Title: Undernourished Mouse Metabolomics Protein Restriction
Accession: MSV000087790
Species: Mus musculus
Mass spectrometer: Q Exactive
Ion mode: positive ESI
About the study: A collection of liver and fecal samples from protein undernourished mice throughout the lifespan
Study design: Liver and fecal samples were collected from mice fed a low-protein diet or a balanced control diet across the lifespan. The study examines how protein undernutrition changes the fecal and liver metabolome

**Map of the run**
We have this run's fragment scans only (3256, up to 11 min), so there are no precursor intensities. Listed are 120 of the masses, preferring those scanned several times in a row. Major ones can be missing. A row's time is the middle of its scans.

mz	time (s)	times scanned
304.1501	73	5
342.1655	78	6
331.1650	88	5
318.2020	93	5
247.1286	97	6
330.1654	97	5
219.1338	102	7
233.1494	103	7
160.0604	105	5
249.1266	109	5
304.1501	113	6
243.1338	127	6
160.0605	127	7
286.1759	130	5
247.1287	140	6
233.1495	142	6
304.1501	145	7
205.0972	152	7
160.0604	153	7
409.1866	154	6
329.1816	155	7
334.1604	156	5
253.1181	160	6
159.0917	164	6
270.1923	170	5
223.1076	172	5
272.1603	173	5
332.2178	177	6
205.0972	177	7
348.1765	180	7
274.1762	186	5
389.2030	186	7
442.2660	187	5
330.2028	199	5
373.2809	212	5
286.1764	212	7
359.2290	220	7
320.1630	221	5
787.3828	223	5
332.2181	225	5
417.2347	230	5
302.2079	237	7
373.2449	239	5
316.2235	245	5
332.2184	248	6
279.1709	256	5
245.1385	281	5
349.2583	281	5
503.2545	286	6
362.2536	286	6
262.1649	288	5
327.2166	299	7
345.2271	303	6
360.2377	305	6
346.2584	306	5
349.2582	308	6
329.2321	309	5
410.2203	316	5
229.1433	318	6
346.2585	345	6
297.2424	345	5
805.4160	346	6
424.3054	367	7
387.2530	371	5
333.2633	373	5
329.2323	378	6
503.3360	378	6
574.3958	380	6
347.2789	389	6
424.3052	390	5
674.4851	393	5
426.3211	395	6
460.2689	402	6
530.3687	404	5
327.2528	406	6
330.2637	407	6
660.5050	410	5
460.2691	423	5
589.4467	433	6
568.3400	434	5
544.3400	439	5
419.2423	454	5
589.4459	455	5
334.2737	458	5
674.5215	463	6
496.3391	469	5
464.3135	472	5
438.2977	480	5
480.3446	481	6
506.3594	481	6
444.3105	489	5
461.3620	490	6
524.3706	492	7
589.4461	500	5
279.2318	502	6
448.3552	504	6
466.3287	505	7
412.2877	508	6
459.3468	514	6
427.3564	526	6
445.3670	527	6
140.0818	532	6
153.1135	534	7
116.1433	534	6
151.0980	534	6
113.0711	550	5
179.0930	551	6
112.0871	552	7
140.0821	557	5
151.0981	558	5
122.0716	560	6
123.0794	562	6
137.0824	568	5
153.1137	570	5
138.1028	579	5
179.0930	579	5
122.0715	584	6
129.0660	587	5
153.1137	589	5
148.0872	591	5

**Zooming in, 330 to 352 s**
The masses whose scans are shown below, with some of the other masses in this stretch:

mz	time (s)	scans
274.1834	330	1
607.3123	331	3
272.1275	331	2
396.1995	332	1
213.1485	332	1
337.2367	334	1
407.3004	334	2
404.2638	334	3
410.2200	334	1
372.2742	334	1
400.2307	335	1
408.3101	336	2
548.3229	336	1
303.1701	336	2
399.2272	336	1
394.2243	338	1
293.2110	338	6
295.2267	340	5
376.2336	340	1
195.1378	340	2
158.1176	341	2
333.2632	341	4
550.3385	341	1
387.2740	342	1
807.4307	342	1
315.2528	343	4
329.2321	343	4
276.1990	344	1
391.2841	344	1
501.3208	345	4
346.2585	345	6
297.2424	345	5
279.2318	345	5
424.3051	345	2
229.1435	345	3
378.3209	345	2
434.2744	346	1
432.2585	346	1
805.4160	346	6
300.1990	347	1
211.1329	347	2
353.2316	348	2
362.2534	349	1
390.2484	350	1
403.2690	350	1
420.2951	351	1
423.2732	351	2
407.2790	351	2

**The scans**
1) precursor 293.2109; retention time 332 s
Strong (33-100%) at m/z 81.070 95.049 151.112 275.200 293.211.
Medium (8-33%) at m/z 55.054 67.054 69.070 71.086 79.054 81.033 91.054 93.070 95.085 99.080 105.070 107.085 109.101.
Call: The ion is C18H29O3+. Estimated probability 1.00.
Peak formulas, by exact mass: 55.054 C4H7+ | 67.054 C5H7+ | 69.070 C5H9+ | 71.086 C5H11+ | 79.054 C6H7+ | 81.033 C5H5O+ | 81.070 C6H9+ | 91.054 C7H7+ | 93.070 C7H9+ | 95.049 C6H7O+ | 95.085 C7H11+ | 99.080 C6H11O+ | 105.070 C8H9+ | 107.085 C8H11+ | 109.101 C8H13+ | 151.112 C10H15O+ | 275.200 C18H27O2+ (H2O lost) | 293.211 precursor

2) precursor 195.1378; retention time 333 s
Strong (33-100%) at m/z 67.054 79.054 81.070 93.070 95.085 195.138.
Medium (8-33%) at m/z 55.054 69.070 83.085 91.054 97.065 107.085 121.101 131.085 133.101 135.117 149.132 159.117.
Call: The ion is C12H19O2+. Estimated probability 1.00.
Peak formulas, by exact mass: 55.054 C4H7+ | 67.054 C5H7+ | 69.070 C5H9+ | 79.054 C6H7+ | 81.070 C6H9+ | 83.085 C6H11+ | 91.054 C7H7+ | 93.070 C7H9+ | 95.085 C7H11+ | 97.065 C6H9O+ (C6H10O lost) | 107.085 C8H11+ (C4H8O2 lost) | 121.101 C9H13+ (C3H6O2 lost) | 131.085 C10H11+ | 133.101 C10H13+ (C2H6O2 lost) | 135.117 C10H15+ (C2H4O2 lost) | 149.132 C11H17+ (CH2O2 lost) | 159.117 C12H15+ (2 H2O lost) | 195.138 precursor

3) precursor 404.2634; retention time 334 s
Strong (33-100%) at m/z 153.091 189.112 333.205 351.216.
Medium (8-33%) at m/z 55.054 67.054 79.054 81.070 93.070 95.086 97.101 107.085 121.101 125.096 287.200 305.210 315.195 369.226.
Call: Ion C20H38NO7+, likely [M+NH4]+ of C20H34O7; structure open. Estimated probability 0.98.
Peak formulas, by exact mass: 55.054 C4H7+ | 67.054 C5H7+ | 79.054 C6H7+ | 81.070 C6H9+ | 93.070 C7H9+ | 95.086 C7H11+ | 97.101 C7H13+ | 107.085 C8H11+ | 121.101 C9H13+ | 125.096 C8H13O+ | 153.091 C9H13O2+ | 189.112 C9H17O4+ | 287.200 C19H27O2+ | 305.210 C19H29O3+ | 315.195 C20H27O3+ | 333.205 C20H29O4+ | 351.216 C20H31O5+ (2 H2O + NH3 lost) | 369.226 C20H33O6+ (H2O + NH3 lost)

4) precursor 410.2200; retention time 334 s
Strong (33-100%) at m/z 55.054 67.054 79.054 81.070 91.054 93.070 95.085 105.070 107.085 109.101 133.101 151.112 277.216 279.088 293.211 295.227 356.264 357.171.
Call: The ion is C18H36NO7S+. Estimated probability 0.90.
Peak formulas, by exact mass: 55.054 C4H7+ | 67.054 C5H7+ | 79.054 C6H7+ | 81.070 C6H9+ | 91.054 C7H7+ | 93.070 C7H9+ | 95.085 C7H11+ | 105.070 C8H9+ | 107.085 C8H11+ | 109.101 C8H13+ | 133.101 C10H13+ | 151.112 C10H15O+ | 279.088 C11H19O6S+

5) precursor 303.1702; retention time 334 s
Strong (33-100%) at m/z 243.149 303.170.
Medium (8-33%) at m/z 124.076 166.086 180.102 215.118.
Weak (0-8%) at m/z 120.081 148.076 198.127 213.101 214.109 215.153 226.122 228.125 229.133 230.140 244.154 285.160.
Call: The ion is C17H23N2O3+. Estimated probability 0.96.
Peak formulas, by exact mass: 120.081 C8H10N+ | 124.076 C7H10NO+ | 148.076 C9H10NO+ | 166.086 C9H12NO2+ | 180.102 C10H14NO2+ | 198.127 C14H16N+ | 213.101 C13H13N2O+ (C4H10O2 lost) | 215.118 C13H15N2O+ (C4H8O2 lost) | 215.153 C14H19N2+ (C3H4O3 lost) | 226.122 C15H16NO+ (C2H7NO2 lost) | 229.133 C14H17N2O+ (C3H6O2 lost) | 243.149 C15H19N2O+ (C2H4O2 lost) | 285.160 C17H21N2O2+ (H2O lost) | 303.170 precursor

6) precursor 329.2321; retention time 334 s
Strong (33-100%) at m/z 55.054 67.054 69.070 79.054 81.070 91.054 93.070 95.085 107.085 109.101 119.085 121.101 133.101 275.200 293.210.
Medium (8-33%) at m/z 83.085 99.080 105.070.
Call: The ion is C18H33O5+. Estimated probability 1.00. Class: Fatty Acyls.
Peak formulas, by exact mass: 55.054 C4H7+ | 67.054 C5H7+ | 69.070 C5H9+ | 79.054 C6H7+ | 81.070 C6H9+ | 83.085 C6H11+ | 91.054 C7H7+ | 93.070 C7H9+ | 95.085 C7H11+ | 99.080 C6H11O+ | 105.070 C8H9+ | 107.085 C8H11+ | 109.101 C8H13+ | 119.085 C9H11+ | 121.101 C9H13+ | 133.101 C10H13+ | 275.200 C18H27O2+ (3 H2O lost) | 293.210 C18H29O3+ (2 H2O lost)

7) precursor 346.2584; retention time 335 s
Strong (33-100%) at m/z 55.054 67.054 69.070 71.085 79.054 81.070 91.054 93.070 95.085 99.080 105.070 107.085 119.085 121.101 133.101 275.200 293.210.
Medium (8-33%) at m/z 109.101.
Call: Ion C18H36NO5+, likely [M+NH4]+ of C18H32O5; structure open. Estimated probability 0.98.
Peak formulas, by exact mass: 55.054 C4H7+ | 67.054 C5H7+ | 69.070 C5H9+ | 71.085 C5H11+ | 79.054 C6H7+ | 81.070 C6H9+ | 91.054 C7H7+ | 93.070 C7H9+ | 95.085 C7H11+ | 99.080 C6H11O+ | 105.070 C8H9+ | 107.085 C8H11+ | 109.101 C8H13+ | 119.085 C9H11+ | 121.101 C9H13+ | 133.101 C10H13+ | 275.200 C18H27O2+ | 293.210 C18H29O3+ (2 H2O + NH3 lost)

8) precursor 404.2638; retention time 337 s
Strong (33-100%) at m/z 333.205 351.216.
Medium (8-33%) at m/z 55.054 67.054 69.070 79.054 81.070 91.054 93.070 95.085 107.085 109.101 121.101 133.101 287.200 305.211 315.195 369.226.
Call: Level 3: related to the [M+NH4]+ ion of alprostadil, CCCCCC(O)C=CC1C(O)CC(=O)C1CCCCCCC(=O)O, with +O2 (+31.9898 Da). That gives C20H34O7 ([M+NH4]+). The link is tentative.
Peak formulas, by exact mass: 55.054 C4H7+ | 67.054 C5H7+ | 69.070 C5H9+ | 79.054 C6H7+ | 81.070 C6H9+ | 91.054 C7H7+ | 93.070 C7H9+ | 95.085 C7H11+ | 109.101 C8H13+ | 121.101 C9H13+ | 133.101 C10H13+ | 287.200 C19H27O2+ | 305.211 C19H29O3+ | 315.195 C20H27O3+ | 333.205 C20H29O4+ | 351.216 C20H31O5+ (2 H2O + NH3 lost) | 369.226 C20H33O6+ (H2O + NH3 lost)

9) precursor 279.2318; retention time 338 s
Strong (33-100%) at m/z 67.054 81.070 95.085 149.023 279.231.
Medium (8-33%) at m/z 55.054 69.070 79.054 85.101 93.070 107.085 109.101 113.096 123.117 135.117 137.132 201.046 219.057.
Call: The ion is C18H31O2+. Estimated probability 1.00. Class: Fatty Acyls.
Peak formulas, by exact mass: 55.054 C4H7+ | 67.054 C5H7+ | 69.070 C5H9+ | 79.054 C6H7+ | 81.070 C6H9+ | 85.101 C6H13+ | 93.070 C7H9+ | 95.085 C7H11+ | 107.085 C8H11+ | 109.101 C8H13+ | 113.096 C7H13O+ | 123.117 C9H15+ | 135.117 C10H15+ | 137.132 C10H17+ | 279.231 precursor

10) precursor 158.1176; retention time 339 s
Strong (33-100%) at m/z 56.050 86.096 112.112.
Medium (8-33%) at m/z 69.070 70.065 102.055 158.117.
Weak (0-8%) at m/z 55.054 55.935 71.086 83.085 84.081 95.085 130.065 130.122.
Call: Ion C8H16NO2+, likely [M+H]+ of C8H15NO2; structure open. Estimated probability 0.87.
Structure candidates for C8H15NO2 [M+H]+, most likely first: 2-(ethenylamino)-4-methylpentanoic acid, C=CNC(CC(C)C)C(=O)O (0.13) | 2-methyl-4-(2-methylpropyl)-1,3-oxazolidin-5-one, CC(C)CC1NC(C)OC1=O (0.04) | not listed (0.83)
Peak formulas, by exact mass: 56.050 C3H6N+ | 69.070 C5H9+ (C3H7NO2 lost) | 70.065 C4H8N+ (C4H8O2 lost) | 86.096 C5H12N+ (C3H4O2 lost) | 102.055 C4H8NO2+ (C4H8 lost) | 112.112 C7H14N+ (CH2O2 lost) | 130.122 C7H16NO+ (CO lost) | 158.117 precursor

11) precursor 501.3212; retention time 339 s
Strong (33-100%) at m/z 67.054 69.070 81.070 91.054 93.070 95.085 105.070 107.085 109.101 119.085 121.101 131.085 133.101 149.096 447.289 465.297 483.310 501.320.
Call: The ion is C30H45O6+. Estimated probability 1.00.
Peak formulas, by exact mass: 67.054 C5H7+ | 69.070 C5H9+ | 81.070 C6H9+ | 91.054 C7H7+ | 93.070 C7H9+ | 95.085 C7H11+ | 105.070 C8H9+ | 107.085 C8H11+ | 109.101 C8H13+ | 119.085 C9H11+ | 121.101 C9H13+ | 131.085 C10H11+ | 133.101 C10H13+ | 149.096 C10H13O+ | 447.289 C30H39O3+ (3 H2O lost) | 483.310 C30H43O5+ (H2O lost) | 501.320 precursor

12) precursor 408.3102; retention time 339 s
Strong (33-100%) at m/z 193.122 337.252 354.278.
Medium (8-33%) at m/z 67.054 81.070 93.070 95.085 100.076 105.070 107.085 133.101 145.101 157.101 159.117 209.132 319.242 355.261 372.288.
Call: The ion is C24H42NO4+. Estimated probability 0.99. Class: Steroids and steroid derivatives.
Peak formulas, by exact mass: 67.054 C5H7+ | 81.070 C6H9+ | 93.070 C7H9+ | 95.085 C7H11+ | 100.076 C5H10NO+ | 105.070 C8H9+ | 107.085 C8H11+ | 133.101 C10H13+ | 145.101 C11H13+ | 157.101 C12H13+ | 159.117 C12H15+ | 193.122 C12H17O2+ | 209.132 C16H17+ | 319.242 C24H31+ | 337.252 C24H33O+ | 354.278 C24H36NO+ (3 H2O lost) | 372.288 C24H38NO2+ (2 H2O lost)

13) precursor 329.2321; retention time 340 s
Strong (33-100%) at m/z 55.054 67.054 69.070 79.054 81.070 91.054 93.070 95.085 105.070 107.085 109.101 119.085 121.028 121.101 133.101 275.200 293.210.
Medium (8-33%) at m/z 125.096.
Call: Appears at about the same time as scan 7, and together they fit one molecule, C18H32O5, as [M+NH4]+ there and [M+H]+ here. So this ion is probably C18H33O5+.
Peak formulas, by exact mass: 55.054 C4H7+ | 67.054 C5H7+ | 69.070 C5H9+ | 79.054 C6H7+ | 81.070 C6H9+ | 91.054 C7H7+ | 93.070 C7H9+ | 95.085 C7H11+ | 105.070 C8H9+ | 107.085 C8H11+ | 109.101 C8H13+ | 119.085 C9H11+ | 121.028 C7H5O2+ | 121.101 C9H13+ | 125.096 C8H13O+ | 133.101 C10H13+ | 275.200 C18H27O2+ (3 H2O lost) | 293.210 C18H29O3+ (2 H2O lost)

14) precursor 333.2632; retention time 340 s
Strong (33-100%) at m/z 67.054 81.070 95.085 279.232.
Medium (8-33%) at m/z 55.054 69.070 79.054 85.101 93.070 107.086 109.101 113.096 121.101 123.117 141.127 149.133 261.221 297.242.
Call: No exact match. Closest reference: 13,14-dihydro Prostaglandin F1-alpha, CCCCCC(O)CCC1C(O)CC(O)C1CCCCCCC(=O)O ([M+H]+ 359.2792), shifted by -26.0157 (-C2H2). Likely C18H36O5, observed as [M+H]+. Probably C2H2 fewer; the site is not known. Treat the relationship as a lead only.
Peak formulas, by exact mass: 55.054 C4H7+ | 67.054 C5H7+ | 69.070 C5H9+ | 79.054 C6H7+ | 81.070 C6H9+ | 93.070 C7H9+ | 95.085 C7H11+ | 107.086 C8H11+ | 109.101 C8H13+ | 121.101 C9H13+ | 123.117 C9H15+ | 149.133 C11H17+ | 261.221 C18H29O+ | 279.232 C18H31O2+ (3 H2O lost) | 297.242 C18H33O3+ (2 H2O lost)

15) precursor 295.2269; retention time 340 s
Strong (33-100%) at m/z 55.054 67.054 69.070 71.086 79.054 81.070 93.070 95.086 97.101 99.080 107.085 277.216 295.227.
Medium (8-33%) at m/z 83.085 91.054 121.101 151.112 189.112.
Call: The ion is C18H31O3+. Estimated probability 1.00.
Peak formulas, by exact mass: 55.054 C4H7+ | 67.054 C5H7+ | 69.070 C5H9+ | 71.086 C5H11+ | 79.054 C6H7+ | 81.070 C6H9+ | 83.085 C6H11+ | 91.054 C7H7+ | 93.070 C7H9+ | 95.086 C7H11+ | 97.101 C7H13+ | 99.080 C6H11O+ | 107.085 C8H11+ | 121.101 C9H13+ | 151.112 C10H15O+ | 277.216 C18H29O2+ (H2O lost) | 295.227 precursor

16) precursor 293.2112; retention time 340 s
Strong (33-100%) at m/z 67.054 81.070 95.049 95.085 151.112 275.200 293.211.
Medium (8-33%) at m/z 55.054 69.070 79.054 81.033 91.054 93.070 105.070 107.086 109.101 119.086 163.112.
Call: The ion is C18H29O3+. Estimated probability 1.00. Class: Fatty Acyls.
Peak formulas, by exact mass: 55.054 C4H7+ | 67.054 C5H7+ | 69.070 C5H9+ | 79.054 C6H7+ | 81.033 C5H5O+ | 81.070 C6H9+ | 91.054 C7H7+ | 93.070 C7H9+ | 95.049 C6H7O+ | 95.085 C7H11+ | 105.070 C8H9+ | 107.086 C8H11+ | 109.101 C8H13+ | 119.086 C9H11+ | 151.112 C10H15O+ | 163.112 C11H15O+ | 275.200 C18H27O2+ (H2O lost) | 293.211 precursor

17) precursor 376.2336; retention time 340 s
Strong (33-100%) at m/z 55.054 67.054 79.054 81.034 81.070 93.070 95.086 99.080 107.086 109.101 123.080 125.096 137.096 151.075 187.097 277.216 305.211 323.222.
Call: The ion is C18H34NO7+. Estimated probability 0.94.
Peak formulas, by exact mass: 55.054 C4H7+ | 67.054 C5H7+ | 79.054 C6H7+ | 81.034 C5H5O+ | 81.070 C6H9+ | 93.070 C7H9+ | 95.086 C7H11+ | 99.080 C6H11O+ | 107.086 C8H11+ | 109.101 C8H13+ | 123.080 C8H11O+ | 125.096 C8H13O+ | 137.096 C9H13O+ | 151.075 C9H11O2+ | 187.097 C9H15O4+

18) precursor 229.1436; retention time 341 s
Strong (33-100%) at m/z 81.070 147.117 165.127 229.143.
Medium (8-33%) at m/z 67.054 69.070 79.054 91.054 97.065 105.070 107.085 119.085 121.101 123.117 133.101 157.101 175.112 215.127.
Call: Lipid FA 12:2;O2 (C12H20O4, [M+H]+), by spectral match. The places of the oxygens and of any double bond are not determined. (fatty acid).
Peak formulas, by exact mass: 67.054 C5H7+ | 69.070 C5H9+ | 79.054 C6H7+ | 81.070 C6H9+ | 91.054 C7H7+ | 97.065 C6H9O+ | 105.070 C8H9+ | 107.085 C8H11+ | 119.085 C9H11+ | 121.101 C9H13+ | 123.117 C9H15+ | 133.101 C10H13+ | 147.117 C11H15+ | 157.101 C12H13+ | 165.127 C11H17O+ (CH2O2 + H2O lost) | 175.112 C12H15O+ (3 H2O lost) | 229.143 precursor

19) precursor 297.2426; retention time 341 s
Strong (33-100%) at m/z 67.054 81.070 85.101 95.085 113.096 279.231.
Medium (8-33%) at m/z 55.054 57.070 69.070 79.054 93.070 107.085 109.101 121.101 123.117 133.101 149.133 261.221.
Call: Appears at about the same time as scan 14, and the two masses fit one molecule, C18H36O5, as [M+H]+ there and [M+H-2H2O]+ here. The ion is then C18H33O3+.
Peak formulas, by exact mass: 55.054 C4H7+ | 57.070 C4H9+ | 67.054 C5H7+ | 69.070 C5H9+ | 79.054 C6H7+ | 81.070 C6H9+ | 85.101 C6H13+ | 93.070 C7H9+ | 95.085 C7H11+ | 107.085 C8H11+ | 109.101 C8H13+ | 113.096 C7H13O+ | 121.101 C9H13+ | 123.117 C9H15+ | 133.101 C10H13+ | 149.133 C11H17+ | 261.221 C18H29O+ (2 H2O lost) | 279.231 C18H31O2+ (H2O lost)

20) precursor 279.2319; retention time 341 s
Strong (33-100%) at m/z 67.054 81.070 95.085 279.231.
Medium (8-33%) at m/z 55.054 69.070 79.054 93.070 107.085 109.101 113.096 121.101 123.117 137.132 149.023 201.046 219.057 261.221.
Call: The ion is C18H31O2+. Estimated probability 1.00. Class: Fatty Acyls.
Peak formulas, by exact mass: 55.054 C4H7+ | 67.054 C5H7+ | 69.070 C5H9+ | 79.054 C6H7+ | 81.070 C6H9+ | 93.070 C7H9+ | 95.085 C7H11+ | 107.085 C8H11+ | 109.101 C8H13+ | 113.096 C7H13O+ | 121.101 C9H13+ | 123.117 C9H15+ | 137.132 C10H17+ | 261.221 C18H29O+ (H2O lost) | 279.231 precursor

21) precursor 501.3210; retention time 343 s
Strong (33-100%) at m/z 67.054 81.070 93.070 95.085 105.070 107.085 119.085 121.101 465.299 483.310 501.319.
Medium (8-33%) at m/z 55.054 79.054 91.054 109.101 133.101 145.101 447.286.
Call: The ion is C30H45O6+. Estimated probability 0.99.
Peak formulas, by exact mass: 55.054 C4H7+ | 67.054 C5H7+ | 79.054 C6H7+ | 81.070 C6H9+ | 91.054 C7H7+ | 93.070 C7H9+ | 95.085 C7H11+ | 105.070 C8H9+ | 107.085 C8H11+ | 109.101 C8H13+ | 119.085 C9H11+ | 121.101 C9H13+ | 133.101 C10H13+ | 145.101 C11H13+ | 465.299 C30H41O4+ (2 H2O lost) | 483.310 C30H43O5+ (H2O lost) | 501.319 precursor

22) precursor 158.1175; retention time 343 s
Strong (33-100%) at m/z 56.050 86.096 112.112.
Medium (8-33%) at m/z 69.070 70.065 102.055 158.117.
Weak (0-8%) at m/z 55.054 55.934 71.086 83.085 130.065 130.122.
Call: Ion C8H16NO2+, likely [M+H]+ of C8H15NO2; structure open. Estimated probability 0.87.
Structure candidates for C8H15NO2 [M+H]+, most likely first: 2-(ethenylamino)-4-methylpentanoic acid, C=CNC(CC(C)C)C(=O)O (0.13) | 2-methyl-4-(2-methylpropyl)-1,3-oxazolidin-5-one, CC(C)CC1NC(C)OC1=O (0.04) | not listed (0.83)
Peak formulas, by exact mass: 56.050 C3H6N+ | 69.070 C5H9+ (C3H7NO2 lost) | 70.065 C4H8N+ (C4H8O2 lost) | 86.096 C5H12N+ (C3H4O2 lost) | 102.055 C4H8NO2+ (C4H8 lost) | 112.112 C7H14N+ (CH2O2 lost) | 130.122 C7H16NO+ (CO lost) | 158.117 precursor

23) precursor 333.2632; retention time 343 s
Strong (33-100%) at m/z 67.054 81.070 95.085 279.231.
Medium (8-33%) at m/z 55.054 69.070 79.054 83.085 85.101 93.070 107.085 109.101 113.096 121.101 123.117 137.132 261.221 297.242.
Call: Ion C18H37O5+, likely [M+H]+ of C18H36O5; structure open. Estimated probability 0.99. Class: Fatty Acyls.
Structure candidates for C18H36O5 [M+H]+, most likely first: CCCCCC(O)C(O)CC(O)CCCCCCCCC(=O)O (in silico) (0.05) | 9,10,13-trihydroxystearic acid, CCCCCC(O)CCC(O)C(O)CCCCCCCC(=O)O (0.04) | 9,12,13-trihydroxyoctadecanoic acid, CCCCCC(O)C(O)CCC(O)CCCCCCCC(=O)O (in silico) (0.03) | not listed (0.88)
Peak formulas, by exact mass: 55.054 C4H7+ | 67.054 C5H7+ | 69.070 C5H9+ | 79.054 C6H7+ | 81.070 C6H9+ | 83.085 C6H11+ | 85.101 C6H13+ | 93.070 C7H9+ | 95.085 C7H11+ | 107.085 C8H11+ | 109.101 C8H13+ | 113.096 C7H13O+ | 121.101 C9H13+ | 123.117 C9H15+ | 137.132 C10H17+ | 261.221 C18H29O+ | 279.231 C18H31O2+ (3 H2O lost) | 297.242 C18H33O3+ (2 H2O lost)

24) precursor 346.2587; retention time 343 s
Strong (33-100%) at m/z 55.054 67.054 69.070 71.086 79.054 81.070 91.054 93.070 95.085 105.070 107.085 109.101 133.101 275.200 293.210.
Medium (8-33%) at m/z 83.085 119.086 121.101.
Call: Ion C18H36NO5+, likely [M+NH4]+ of C18H32O5; structure open. Estimated probability 0.97.
Peak formulas, by exact mass: 55.054 C4H7+ | 67.054 C5H7+ | 69.070 C5H9+ | 71.086 C5H11+ | 79.054 C6H7+ | 81.070 C6H9+ | 83.085 C6H11+ | 91.054 C7H7+ | 93.070 C7H9+ | 95.085 C7H11+ | 105.070 C8H9+ | 107.085 C8H11+ | 109.101 C8H13+ | 119.086 C9H11+ | 121.101 C9H13+ | 133.101 C10H13+ | 275.200 C18H27O2+ | 293.210 C18H29O3+ (2 H2O + NH3 lost)

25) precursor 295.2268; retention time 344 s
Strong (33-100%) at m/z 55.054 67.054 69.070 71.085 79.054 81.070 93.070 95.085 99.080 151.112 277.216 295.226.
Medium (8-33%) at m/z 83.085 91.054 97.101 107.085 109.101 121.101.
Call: The ion is C18H31O3+. Estimated probability 1.00.
Peak formulas, by exact mass: 55.054 C4H7+ | 67.054 C5H7+ | 69.070 C5H9+ | 71.085 C5H11+ | 79.054 C6H7+ | 81.070 C6H9+ | 83.085 C6H11+ | 91.054 C7H7+ | 93.070 C7H9+ | 95.085 C7H11+ | 97.101 C7H13+ | 99.080 C6H11O+ | 107.085 C8H11+ | 109.101 C8H13+ | 121.101 C9H13+ | 151.112 C10H15O+ | 277.216 C18H29O2+ (H2O lost) | 295.226 precursor

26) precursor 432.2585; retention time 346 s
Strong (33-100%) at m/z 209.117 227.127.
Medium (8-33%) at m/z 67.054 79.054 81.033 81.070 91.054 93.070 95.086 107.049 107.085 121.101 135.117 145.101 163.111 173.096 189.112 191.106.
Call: Ion C21H38NO8+, likely [M+NH4]+ of C21H34O8; structure open. Estimated probability 0.92.
Peak formulas, by exact mass: 67.054 C5H7+ | 79.054 C6H7+ | 81.033 C5H5O+ | 81.070 C6H9+ | 91.054 C7H7+ | 93.070 C7H9+ | 95.086 C7H11+ | 107.049 C7H7O+ | 107.085 C8H11+ | 121.101 C9H13+ | 135.117 C10H15+ | 145.101 C11H13+ | 163.111 C11H15O+ | 173.096 C12H13O+ | 189.112 C9H17O4+ | 191.106 C12H15O2+ | 209.117 C12H17O3+ | 227.127 C12H19O4+

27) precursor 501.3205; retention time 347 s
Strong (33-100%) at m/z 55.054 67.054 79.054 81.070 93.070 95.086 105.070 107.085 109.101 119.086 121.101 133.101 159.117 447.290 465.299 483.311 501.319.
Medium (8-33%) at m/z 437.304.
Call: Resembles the [M+H-H2O]+ spectrum of Cucurbitacin IIb (CC(C)(O)CCC(=O)C(C)(O)C1C(O)CC2(C)C3CC=C4C(CC(O)C(O)C4(C)C)C3(C)C(=O)CC12C, m/z 503.3367); the precursor differs by -H2. That gives C30H45O6+. The scaffold is a hypothesis.
Peak formulas, by exact mass: 55.054 C4H7+ | 67.054 C5H7+ | 79.054 C6H7+ | 81.070 C6H9+ | 93.070 C7H9+ | 95.086 C7H11+ | 105.070 C8H9+ | 107.085 C8H11+ | 109.101 C8H13+ | 119.086 C9H11+ | 121.101 C9H13+ | 133.101 C10H13+ | 159.117 C12H15+ | 501.319 precursor

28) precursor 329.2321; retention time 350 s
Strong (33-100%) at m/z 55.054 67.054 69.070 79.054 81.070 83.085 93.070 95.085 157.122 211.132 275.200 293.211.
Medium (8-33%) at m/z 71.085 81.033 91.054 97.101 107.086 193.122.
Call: This mass peaks at the same time as that of scan 7, and together they fit one molecule, C18H32O5, as [M+NH4]+ there and [M+H]+ here. The ion is then C18H33O5+.
Peak formulas, by exact mass: 55.054 C4H7+ | 67.054 C5H7+ | 69.070 C5H9+ | 71.085 C5H11+ | 79.054 C6H7+ | 81.070 C6H9+ | 83.085 C6H11+ | 91.054 C7H7+ | 93.070 C7H9+ | 95.085 C7H11+ | 97.101 C7H13+ | 107.086 C8H11+ | 275.200 C18H27O2+ (3 H2O lost) | 293.211 C18H29O3+ (2 H2O lost)

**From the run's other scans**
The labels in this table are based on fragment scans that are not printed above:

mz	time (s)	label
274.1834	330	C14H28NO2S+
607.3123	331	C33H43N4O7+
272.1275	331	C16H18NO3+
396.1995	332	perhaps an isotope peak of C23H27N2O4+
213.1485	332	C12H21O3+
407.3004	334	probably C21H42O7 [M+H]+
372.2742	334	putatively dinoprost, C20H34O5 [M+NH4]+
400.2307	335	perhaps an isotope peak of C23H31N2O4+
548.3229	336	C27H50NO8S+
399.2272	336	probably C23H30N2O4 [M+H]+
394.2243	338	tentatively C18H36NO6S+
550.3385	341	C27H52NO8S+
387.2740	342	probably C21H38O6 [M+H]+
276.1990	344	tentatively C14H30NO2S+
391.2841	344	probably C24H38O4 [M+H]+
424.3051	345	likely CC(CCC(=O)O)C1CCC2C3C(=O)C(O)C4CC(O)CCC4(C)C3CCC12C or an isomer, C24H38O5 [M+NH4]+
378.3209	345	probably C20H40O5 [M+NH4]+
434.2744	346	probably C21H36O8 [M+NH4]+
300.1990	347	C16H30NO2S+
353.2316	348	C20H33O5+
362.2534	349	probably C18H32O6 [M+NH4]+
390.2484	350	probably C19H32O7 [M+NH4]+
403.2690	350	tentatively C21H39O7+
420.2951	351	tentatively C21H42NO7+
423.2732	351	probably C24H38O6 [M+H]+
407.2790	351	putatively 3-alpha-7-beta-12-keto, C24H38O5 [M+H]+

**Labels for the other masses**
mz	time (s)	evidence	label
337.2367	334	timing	probably [M+H-H2O]+ of the molecule that gives 372.2742 (putatively dinoprost)
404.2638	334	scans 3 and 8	probably C20H34O7 [M+NH4]+
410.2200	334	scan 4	C18H36NO7S+
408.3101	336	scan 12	C24H42NO4+
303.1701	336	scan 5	C17H23N2O3+
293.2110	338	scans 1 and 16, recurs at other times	C18H29O3+ (perhaps background, or a peak's tail)
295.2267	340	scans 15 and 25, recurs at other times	C18H31O3+ (perhaps background, or a peak's tail)
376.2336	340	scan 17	C18H34NO7+
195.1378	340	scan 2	C12H19O2+
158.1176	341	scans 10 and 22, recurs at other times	probably C8H15NO2 [M+H]+ (perhaps background, or a peak's tail)
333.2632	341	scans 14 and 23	probably C18H36O5 [M+H]+
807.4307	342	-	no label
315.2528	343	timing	probably [M+H-H2O]+ of the molecule that gives 333.2632 (C18H36O5)
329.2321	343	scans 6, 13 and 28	probably C18H32O5 [M+H]+
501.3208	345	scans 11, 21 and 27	C30H45O6+
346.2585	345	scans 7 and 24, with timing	probably [M+NH4]+ of the molecule that gives 329.2321 (C18H32O5)
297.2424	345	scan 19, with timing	probably [M+H-2H2O]+ of the molecule that gives 333.2632 (C18H36O5)
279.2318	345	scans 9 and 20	C18H31O2+
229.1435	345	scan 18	putatively FA 12:2;O2, C12H20O4 [M+H]+
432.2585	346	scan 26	probably C21H34O8 [M+NH4]+
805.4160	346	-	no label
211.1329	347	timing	probably [M+H-H2O]+ of the molecule that gives 229.1435 (putatively FA 12:2;O2)

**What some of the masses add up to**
- At 334 s, 2 masses probably come from one molecule, putatively dinoprost (C20H34O5): 372.2742 [M+NH4]+ and 337.2367 [M+H-H2O]+.
- At 341 s, 3 masses probably come from one molecule, C18H36O5: 333.2632 [M+H]+, 315.2528 [M+H-H2O]+ and 297.2424 [M+H-2H2O]+.
- At 343 s, 2 masses probably come from one molecule, C18H32O5: 329.2321 [M+H]+ and 346.2585 [M+NH4]+.
- At 345 s, 2 masses probably come from one molecule, putatively FA 12:2;O2 (C12H20O4): 229.1435 [M+H]+ and 211.1329 [M+H-H2O]+.